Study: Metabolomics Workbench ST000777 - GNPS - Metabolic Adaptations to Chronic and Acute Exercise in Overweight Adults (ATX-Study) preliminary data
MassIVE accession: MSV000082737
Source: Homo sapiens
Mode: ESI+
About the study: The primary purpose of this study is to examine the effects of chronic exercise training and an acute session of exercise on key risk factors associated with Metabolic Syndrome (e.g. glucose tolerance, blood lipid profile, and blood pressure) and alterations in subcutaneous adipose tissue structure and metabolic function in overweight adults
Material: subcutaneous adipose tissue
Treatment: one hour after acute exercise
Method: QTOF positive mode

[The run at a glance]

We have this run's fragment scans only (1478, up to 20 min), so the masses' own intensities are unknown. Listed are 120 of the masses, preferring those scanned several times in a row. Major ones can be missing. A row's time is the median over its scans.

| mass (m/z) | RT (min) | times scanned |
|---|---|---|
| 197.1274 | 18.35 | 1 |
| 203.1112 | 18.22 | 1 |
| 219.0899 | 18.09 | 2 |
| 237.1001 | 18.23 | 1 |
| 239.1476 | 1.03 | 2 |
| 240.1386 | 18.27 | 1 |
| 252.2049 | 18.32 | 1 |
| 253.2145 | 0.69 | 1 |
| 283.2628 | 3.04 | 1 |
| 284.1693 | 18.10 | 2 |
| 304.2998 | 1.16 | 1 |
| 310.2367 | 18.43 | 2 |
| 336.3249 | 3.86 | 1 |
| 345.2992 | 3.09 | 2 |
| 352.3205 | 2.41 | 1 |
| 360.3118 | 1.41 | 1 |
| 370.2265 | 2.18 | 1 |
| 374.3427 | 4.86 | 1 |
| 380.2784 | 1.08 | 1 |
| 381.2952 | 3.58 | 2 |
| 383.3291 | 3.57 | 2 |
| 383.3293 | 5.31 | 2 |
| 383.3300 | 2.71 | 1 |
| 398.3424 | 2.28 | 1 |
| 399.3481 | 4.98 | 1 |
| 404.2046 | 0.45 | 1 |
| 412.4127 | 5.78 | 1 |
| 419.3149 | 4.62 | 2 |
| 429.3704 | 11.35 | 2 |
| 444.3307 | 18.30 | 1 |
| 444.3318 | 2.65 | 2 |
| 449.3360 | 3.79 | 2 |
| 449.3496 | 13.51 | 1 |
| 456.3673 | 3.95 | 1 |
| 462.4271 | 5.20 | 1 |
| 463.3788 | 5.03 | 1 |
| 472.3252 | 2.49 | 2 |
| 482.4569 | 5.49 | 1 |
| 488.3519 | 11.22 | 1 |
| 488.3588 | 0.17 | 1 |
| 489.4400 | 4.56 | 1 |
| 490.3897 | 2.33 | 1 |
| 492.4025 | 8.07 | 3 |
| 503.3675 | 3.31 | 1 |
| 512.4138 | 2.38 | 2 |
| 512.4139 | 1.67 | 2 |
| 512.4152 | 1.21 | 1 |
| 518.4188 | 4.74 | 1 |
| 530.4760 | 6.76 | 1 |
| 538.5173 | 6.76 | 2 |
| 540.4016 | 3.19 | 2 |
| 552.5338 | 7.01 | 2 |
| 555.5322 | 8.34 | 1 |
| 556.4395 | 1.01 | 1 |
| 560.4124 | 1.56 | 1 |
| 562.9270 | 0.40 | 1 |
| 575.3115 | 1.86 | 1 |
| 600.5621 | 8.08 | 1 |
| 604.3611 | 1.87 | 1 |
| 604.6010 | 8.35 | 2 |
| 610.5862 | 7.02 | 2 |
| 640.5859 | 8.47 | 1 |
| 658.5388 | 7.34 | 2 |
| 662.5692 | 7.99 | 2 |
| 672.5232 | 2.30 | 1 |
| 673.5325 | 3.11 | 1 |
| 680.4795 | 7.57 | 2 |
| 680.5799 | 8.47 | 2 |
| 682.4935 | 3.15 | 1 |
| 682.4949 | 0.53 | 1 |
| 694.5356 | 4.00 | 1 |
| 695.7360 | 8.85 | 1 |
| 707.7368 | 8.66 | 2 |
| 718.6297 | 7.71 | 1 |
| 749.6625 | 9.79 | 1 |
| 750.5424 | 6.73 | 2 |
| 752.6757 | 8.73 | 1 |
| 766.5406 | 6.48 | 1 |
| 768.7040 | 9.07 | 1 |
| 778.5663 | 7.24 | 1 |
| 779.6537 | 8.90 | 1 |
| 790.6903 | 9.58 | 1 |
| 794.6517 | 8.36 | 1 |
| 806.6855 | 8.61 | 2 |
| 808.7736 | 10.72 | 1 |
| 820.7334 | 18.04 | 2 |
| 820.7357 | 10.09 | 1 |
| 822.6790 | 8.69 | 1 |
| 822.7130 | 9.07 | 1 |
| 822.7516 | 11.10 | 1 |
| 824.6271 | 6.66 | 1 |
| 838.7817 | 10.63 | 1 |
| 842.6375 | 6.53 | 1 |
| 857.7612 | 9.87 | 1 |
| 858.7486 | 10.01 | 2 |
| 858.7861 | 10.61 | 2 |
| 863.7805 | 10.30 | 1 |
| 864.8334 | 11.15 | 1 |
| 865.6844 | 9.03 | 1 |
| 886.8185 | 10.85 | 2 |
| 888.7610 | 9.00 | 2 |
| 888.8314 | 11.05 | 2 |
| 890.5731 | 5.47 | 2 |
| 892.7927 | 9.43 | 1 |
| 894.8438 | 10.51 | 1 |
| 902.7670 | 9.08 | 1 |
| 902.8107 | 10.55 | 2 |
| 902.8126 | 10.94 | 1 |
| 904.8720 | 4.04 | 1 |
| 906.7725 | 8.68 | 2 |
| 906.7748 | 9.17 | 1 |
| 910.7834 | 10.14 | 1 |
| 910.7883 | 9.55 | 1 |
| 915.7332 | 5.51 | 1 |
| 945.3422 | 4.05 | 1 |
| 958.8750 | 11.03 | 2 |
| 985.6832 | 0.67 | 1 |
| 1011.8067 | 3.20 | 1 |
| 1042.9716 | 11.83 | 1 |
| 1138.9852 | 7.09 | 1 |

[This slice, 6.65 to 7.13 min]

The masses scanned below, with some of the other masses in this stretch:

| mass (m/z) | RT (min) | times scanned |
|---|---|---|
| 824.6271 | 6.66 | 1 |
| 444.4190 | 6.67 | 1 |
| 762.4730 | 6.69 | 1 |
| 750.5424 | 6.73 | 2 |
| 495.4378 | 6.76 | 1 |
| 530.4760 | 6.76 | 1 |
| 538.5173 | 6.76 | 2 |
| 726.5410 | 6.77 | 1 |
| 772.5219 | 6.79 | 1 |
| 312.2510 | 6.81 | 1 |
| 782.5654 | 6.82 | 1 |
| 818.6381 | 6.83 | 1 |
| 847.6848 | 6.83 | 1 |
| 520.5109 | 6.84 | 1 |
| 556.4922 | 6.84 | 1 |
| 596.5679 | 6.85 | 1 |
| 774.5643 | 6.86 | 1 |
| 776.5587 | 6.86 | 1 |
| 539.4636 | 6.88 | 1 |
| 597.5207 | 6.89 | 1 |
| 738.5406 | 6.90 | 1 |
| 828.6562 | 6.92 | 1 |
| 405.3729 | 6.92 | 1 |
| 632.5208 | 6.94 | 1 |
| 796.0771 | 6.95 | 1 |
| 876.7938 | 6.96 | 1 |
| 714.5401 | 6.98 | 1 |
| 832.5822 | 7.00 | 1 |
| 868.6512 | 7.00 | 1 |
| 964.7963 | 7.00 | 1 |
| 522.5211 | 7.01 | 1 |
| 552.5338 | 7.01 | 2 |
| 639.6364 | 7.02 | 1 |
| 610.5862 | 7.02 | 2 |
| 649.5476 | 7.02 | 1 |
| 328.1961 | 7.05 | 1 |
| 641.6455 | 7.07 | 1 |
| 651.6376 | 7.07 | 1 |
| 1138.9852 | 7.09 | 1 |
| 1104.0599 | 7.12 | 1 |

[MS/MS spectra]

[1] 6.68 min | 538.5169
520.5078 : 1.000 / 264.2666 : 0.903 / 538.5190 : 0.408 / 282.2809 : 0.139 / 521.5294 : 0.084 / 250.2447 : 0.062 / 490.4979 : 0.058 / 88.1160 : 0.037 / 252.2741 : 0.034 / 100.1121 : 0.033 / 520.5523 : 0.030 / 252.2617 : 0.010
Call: ceramide; Cer 18:1;O2/16:0; C34H67NO3; [M+H]+.
Peak assignments:
- 282.2809: C18H36NO+
- 490.4979: C33H64NO+ loss of CH4O2
- 520.5078: C34H66NO2+ loss of H2O
- 538.5190: precursor

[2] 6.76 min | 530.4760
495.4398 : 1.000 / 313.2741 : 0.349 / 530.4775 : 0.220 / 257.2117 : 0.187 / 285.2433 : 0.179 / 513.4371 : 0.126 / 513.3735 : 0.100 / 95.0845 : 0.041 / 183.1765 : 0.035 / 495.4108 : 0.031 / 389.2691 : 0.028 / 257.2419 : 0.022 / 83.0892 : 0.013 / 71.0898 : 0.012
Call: Fragments are those of a diacylglycerol. Mass fits DG 28:0, C31H60O5, as [M+NH4]+.
Peak assignments:
- 257.2117: C15H29O3+
- 285.2433: C17H33O3+
- 313.2741: C19H37O3+
- 495.4398: C31H59O4+ loss of H2O + NH3
- 530.4775: precursor

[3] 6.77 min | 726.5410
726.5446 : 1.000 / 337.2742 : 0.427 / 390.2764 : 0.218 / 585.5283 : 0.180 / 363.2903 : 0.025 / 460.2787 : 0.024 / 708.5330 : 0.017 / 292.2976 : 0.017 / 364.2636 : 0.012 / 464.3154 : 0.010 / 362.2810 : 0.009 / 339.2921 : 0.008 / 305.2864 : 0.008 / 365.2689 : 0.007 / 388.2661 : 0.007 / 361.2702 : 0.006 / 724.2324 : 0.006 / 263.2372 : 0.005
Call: Lipid PE O-36:4 (C41H76NO7P, [M+H]+); chains and positions are not fixed.
Peak assignments:
- 337.2742: C21H37O3+
- 363.2903: C23H39O3+
- 390.2764: C20H41NO4P+
- 726.5446: precursor

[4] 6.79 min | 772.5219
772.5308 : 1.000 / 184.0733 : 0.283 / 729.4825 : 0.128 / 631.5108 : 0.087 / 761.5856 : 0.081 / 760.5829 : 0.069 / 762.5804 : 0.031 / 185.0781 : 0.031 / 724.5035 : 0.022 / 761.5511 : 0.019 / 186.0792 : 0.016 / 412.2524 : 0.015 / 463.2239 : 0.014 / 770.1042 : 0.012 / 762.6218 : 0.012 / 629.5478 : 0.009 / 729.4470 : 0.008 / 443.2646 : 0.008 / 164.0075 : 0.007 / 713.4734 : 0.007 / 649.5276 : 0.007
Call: Ion formula probably C43H76NNaO7P+. Class: Glycerophospholipids.
Peak assignments:
- 631.5108: C39H70NO3P+•
- 724.5035: C42H72NNaO5P+ loss of CH4O2
- 729.4825: C41H71NaO7P+ loss of C2H5N
- 772.5308: precursor

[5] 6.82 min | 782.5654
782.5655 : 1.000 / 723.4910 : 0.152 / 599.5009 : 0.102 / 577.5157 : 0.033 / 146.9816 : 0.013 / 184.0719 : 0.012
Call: Lipid PC 34:1 (C42H82NO8P, [M+Na]+); chains and positions are not fixed.
Peak assignments:
- 146.9816: C2H5NaO4P+
- 577.5157: C35H70NaO4+
- 723.4910: C39H73NaO8P+ loss of C3H9N
- 782.5655: precursor

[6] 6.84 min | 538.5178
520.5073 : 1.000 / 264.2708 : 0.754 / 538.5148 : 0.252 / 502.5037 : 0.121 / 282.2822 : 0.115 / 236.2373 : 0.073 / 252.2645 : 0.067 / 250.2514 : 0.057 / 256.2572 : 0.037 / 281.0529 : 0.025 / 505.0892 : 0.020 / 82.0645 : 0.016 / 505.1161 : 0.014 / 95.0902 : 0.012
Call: Lipid Cer 18:1;O2/16:0 (C34H67NO3, [M+H]+), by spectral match. Compound class: ceramide.
Peak assignments:
- 520.5073: C34H66NO2+ loss of H2O
- 538.5148: precursor

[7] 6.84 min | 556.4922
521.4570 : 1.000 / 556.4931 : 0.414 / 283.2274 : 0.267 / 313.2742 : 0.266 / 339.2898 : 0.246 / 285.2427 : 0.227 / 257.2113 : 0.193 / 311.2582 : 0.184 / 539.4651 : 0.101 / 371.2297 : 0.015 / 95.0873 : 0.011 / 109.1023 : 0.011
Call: [M+NH4]+ of DG 30:1, C33H62O5 (rule-based lipid annotation).
Peak assignments:
- 257.2113: C15H29O3+
- 283.2274: C17H31O3+
- 285.2427: C17H33O3+
- 311.2582: C19H35O3+
- 313.2742: C19H37O3+
- 339.2898: C21H39O3+
- 521.4570: C33H61O4+ loss of H2O + NH3
- 539.4651: C33H63O5+ loss of NH3
- 556.4931: precursor

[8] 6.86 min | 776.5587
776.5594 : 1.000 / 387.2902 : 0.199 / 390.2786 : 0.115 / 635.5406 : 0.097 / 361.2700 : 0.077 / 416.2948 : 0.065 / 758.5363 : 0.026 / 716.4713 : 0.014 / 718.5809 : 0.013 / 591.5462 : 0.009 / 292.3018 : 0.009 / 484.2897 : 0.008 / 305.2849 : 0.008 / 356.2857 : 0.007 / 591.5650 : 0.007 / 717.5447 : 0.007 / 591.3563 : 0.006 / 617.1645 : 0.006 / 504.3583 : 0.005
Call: Ion C45H79NO7P+, likely [M+H]+ of C45H78NO7P; structure open. Class: Glycerophospholipids.
Peak assignments:
- 387.2902: C25H39O3+
- 635.5406: C43H71O3+
- 776.5594: precursor

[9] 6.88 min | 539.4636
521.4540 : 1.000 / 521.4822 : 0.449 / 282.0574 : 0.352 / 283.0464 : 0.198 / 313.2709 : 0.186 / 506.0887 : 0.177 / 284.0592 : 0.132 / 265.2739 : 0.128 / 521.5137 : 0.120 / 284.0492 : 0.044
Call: Elutes with scan 7, and together they fit one molecule, C33H62O5, as [M+NH4]+ there and [M+H]+ here. So this ion is probably C33H63O5+.

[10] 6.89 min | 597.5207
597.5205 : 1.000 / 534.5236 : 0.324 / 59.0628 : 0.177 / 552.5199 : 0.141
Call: Ion formula probably C35H69N2O5+. Another ion of the same compound would help confirm this.

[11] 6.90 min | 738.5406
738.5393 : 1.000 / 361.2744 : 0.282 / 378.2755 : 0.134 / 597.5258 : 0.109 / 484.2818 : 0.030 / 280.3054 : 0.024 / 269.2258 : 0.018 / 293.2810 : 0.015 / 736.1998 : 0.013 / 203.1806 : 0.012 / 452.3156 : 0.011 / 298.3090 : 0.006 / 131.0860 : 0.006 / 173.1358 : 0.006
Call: Ion C42H77NO7P+, likely [M+H]+ of C42H76NO7P; structure open. Class: Glycerophospholipids.
Peak assignments:
- 203.1806: C15H23+
- 269.2258: C20H29+
- 361.2744: C23H37O3+
- 378.2755: C19H41NO4P+
- 484.2818: C25H43NO6P+
- 597.5258: C40H69O3+
- 738.5393: precursor

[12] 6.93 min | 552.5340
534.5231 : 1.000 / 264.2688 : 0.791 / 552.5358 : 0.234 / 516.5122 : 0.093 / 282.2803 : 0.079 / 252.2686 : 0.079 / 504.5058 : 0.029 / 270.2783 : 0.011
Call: Cer 18:1;O2/17:0, C35H69NO3, [M+H]+; ceramide by its class-specific fragments. Double-bond positions are not determined.
Peak assignments:
- 252.2686: C17H34N+
- 264.2688: C18H34N+
- 282.2803: C18H36NO+
- 516.5122: C35H66NO+ loss of 2 H2O
- 534.5231: C35H68NO2+ loss of H2O
- 552.5358: precursor

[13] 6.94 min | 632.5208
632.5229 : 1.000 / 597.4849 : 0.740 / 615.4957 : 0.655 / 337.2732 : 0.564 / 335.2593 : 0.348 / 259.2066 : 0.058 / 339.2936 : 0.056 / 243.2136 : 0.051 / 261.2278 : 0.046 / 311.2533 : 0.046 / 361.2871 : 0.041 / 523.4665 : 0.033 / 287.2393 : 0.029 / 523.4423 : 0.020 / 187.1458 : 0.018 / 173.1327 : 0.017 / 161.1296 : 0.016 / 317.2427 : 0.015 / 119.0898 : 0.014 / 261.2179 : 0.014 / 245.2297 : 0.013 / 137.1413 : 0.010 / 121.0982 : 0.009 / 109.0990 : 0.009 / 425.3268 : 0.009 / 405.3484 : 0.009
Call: Lipid: DG 18:2_18:3 (C39H66O5, [M+NH4]+).
Peak assignments:
- 259.2066: C18H27O+
- 335.2593: C21H35O3+
- 337.2732: C21H37O3+
- 597.4849: C39H65O4+ loss of H2O + NH3
- 615.4957: C39H67O5+ loss of NH3
- 632.5229: precursor

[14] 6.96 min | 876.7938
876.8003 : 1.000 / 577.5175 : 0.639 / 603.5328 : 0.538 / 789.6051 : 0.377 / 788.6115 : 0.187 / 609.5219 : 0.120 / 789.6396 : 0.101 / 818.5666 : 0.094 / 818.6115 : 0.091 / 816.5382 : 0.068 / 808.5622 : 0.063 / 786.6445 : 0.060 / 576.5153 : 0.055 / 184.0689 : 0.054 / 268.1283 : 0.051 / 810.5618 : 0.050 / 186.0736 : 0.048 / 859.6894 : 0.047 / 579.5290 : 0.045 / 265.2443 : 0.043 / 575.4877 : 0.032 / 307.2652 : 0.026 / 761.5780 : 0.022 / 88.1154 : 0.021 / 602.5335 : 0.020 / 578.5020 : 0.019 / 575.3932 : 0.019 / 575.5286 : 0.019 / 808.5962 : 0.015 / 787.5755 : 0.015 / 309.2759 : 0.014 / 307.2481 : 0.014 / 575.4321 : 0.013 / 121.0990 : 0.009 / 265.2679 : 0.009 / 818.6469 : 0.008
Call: triacylglycerol; TG 52:2; C55H102O6; [M+NH4]+.
Peak assignments:
- 577.5175: C37H69O4+
- 603.5328: C39H71O4+
- 876.8003: precursor

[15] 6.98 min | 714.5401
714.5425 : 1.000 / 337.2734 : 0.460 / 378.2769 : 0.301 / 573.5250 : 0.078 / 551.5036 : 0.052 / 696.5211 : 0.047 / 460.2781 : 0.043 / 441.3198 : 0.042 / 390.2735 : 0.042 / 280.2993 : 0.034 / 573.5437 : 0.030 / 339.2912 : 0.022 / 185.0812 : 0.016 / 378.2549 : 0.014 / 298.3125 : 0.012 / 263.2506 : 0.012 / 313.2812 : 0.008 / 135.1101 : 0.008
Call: Ion formula probably C40H77NO7P+.
Peak assignments:
- 280.2993: C19H38N+
- 337.2734: C21H37O3+
- 339.2912: C21H39O3+
- 378.2769: C19H41NO4P+
- 551.5036: C35H67O4+
- 573.5250: C38H69O3+
- 714.5425: precursor

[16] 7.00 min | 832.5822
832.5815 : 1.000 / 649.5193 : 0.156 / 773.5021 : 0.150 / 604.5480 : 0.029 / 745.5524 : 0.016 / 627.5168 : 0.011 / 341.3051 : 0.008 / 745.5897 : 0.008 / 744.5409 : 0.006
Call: Ion C46H84NNaO8P+, likely [M+Na]+ of C46H84NO8P; structure open. Class: Glycerophospholipids.
Peak assignments:
- 341.3051: C21H41O3+
- 832.5815: precursor

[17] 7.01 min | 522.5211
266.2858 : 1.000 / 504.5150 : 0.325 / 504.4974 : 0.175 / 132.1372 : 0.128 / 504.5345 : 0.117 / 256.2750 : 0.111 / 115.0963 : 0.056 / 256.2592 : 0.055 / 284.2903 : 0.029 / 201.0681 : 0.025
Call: Formula candidates: C34H68NO2+, score 0.68. If C34H68NO2+: peaks explained: 504.5150 C34H66NO+, 266.2858 C18H36N+. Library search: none.

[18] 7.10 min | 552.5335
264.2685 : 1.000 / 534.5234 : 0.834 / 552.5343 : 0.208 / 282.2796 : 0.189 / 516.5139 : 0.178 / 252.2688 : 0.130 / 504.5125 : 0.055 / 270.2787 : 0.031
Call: ceramide; Cer 18:1;O2/17:0; C35H69NO3; [M+H]+.
Peak assignments:
- 252.2688: C17H34N+
- 264.2685: C18H34N+
- 282.2796: C18H36NO+
- 504.5125: C34H66NO+ loss of CH4O2
- 516.5139: C35H66NO+ loss of 2 H2O
- 534.5234: C35H68NO2+ loss of H2O
- 552.5343: precursor

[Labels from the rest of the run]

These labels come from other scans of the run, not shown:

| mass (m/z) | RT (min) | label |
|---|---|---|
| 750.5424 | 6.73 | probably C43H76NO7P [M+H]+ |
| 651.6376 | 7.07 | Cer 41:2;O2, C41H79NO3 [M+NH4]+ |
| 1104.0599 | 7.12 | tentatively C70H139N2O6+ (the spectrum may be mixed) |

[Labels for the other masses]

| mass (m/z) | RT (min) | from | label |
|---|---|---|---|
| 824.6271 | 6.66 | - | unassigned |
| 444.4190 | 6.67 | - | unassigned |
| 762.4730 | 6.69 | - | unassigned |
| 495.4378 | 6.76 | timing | probably [M+H-H2O]+ of the molecule that gives 530.4760 (DG 28:0) |
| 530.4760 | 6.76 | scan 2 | DG 28:0, C31H60O5 [M+NH4]+ |
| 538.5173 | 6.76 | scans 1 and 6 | Cer 18:1;O2/16:0, C34H67NO3 [M+H]+ |
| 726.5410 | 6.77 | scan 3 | PE O-36:4, C41H76NO7P [M+H]+ |
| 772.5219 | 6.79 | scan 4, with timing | probably [M+Na]+ of the molecule that gives 750.5424 (C43H76NO7P) |
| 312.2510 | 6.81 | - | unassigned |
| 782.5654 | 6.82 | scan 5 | PC 34:1, C42H82NO8P [M+Na]+ |
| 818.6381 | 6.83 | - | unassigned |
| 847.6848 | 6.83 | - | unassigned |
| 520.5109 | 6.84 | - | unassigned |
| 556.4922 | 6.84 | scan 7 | DG 30:1, C33H62O5 [M+NH4]+ |
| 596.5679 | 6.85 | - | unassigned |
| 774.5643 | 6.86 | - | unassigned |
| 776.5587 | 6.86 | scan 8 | probably C45H78NO7P [M+H]+ |
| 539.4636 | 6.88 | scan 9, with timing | probably [M+H]+ of the molecule that gives 556.4922 (DG 30:1) |
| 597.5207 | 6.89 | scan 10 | tentatively C35H69N2O5+ |
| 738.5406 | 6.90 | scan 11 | probably C42H76NO7P [M+H]+ |
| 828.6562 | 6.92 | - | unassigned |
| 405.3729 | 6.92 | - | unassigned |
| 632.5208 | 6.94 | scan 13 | DG 18:2_18:3, C39H66O5 [M+NH4]+ |
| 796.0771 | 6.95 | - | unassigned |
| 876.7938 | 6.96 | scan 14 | TG 52:2, C55H102O6 [M+NH4]+ |
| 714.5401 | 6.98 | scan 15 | tentatively C40H77NO7P+ |
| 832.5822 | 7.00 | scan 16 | probably C46H84NO8P [M+Na]+ |
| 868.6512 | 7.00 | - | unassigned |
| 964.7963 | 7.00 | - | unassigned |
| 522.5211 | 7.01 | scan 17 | unassigned |
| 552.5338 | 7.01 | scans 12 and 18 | Cer 18:1;O2/17:0, C35H69NO3 [M+H]+ |
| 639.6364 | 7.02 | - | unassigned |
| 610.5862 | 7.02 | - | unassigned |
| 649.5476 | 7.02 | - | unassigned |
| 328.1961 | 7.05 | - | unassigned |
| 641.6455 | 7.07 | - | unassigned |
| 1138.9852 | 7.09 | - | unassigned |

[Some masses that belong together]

- At 6.73 min, 2 masses probably come from one molecule, C43H76NO7P: 750.5424 [M+H]+ and 772.5219 [M+Na]+.
- At 6.76 min, 2 masses probably come from one molecule, DG 28:0 (C31H60O5): 530.4760 [M+NH4]+ and 495.4378 [M+H-H2O]+.
- At 6.84 min, 2 masses probably come from one molecule, DG 30:1 (C33H62O5): 556.4922 [M+NH4]+ and 539.4636 [M+H]+.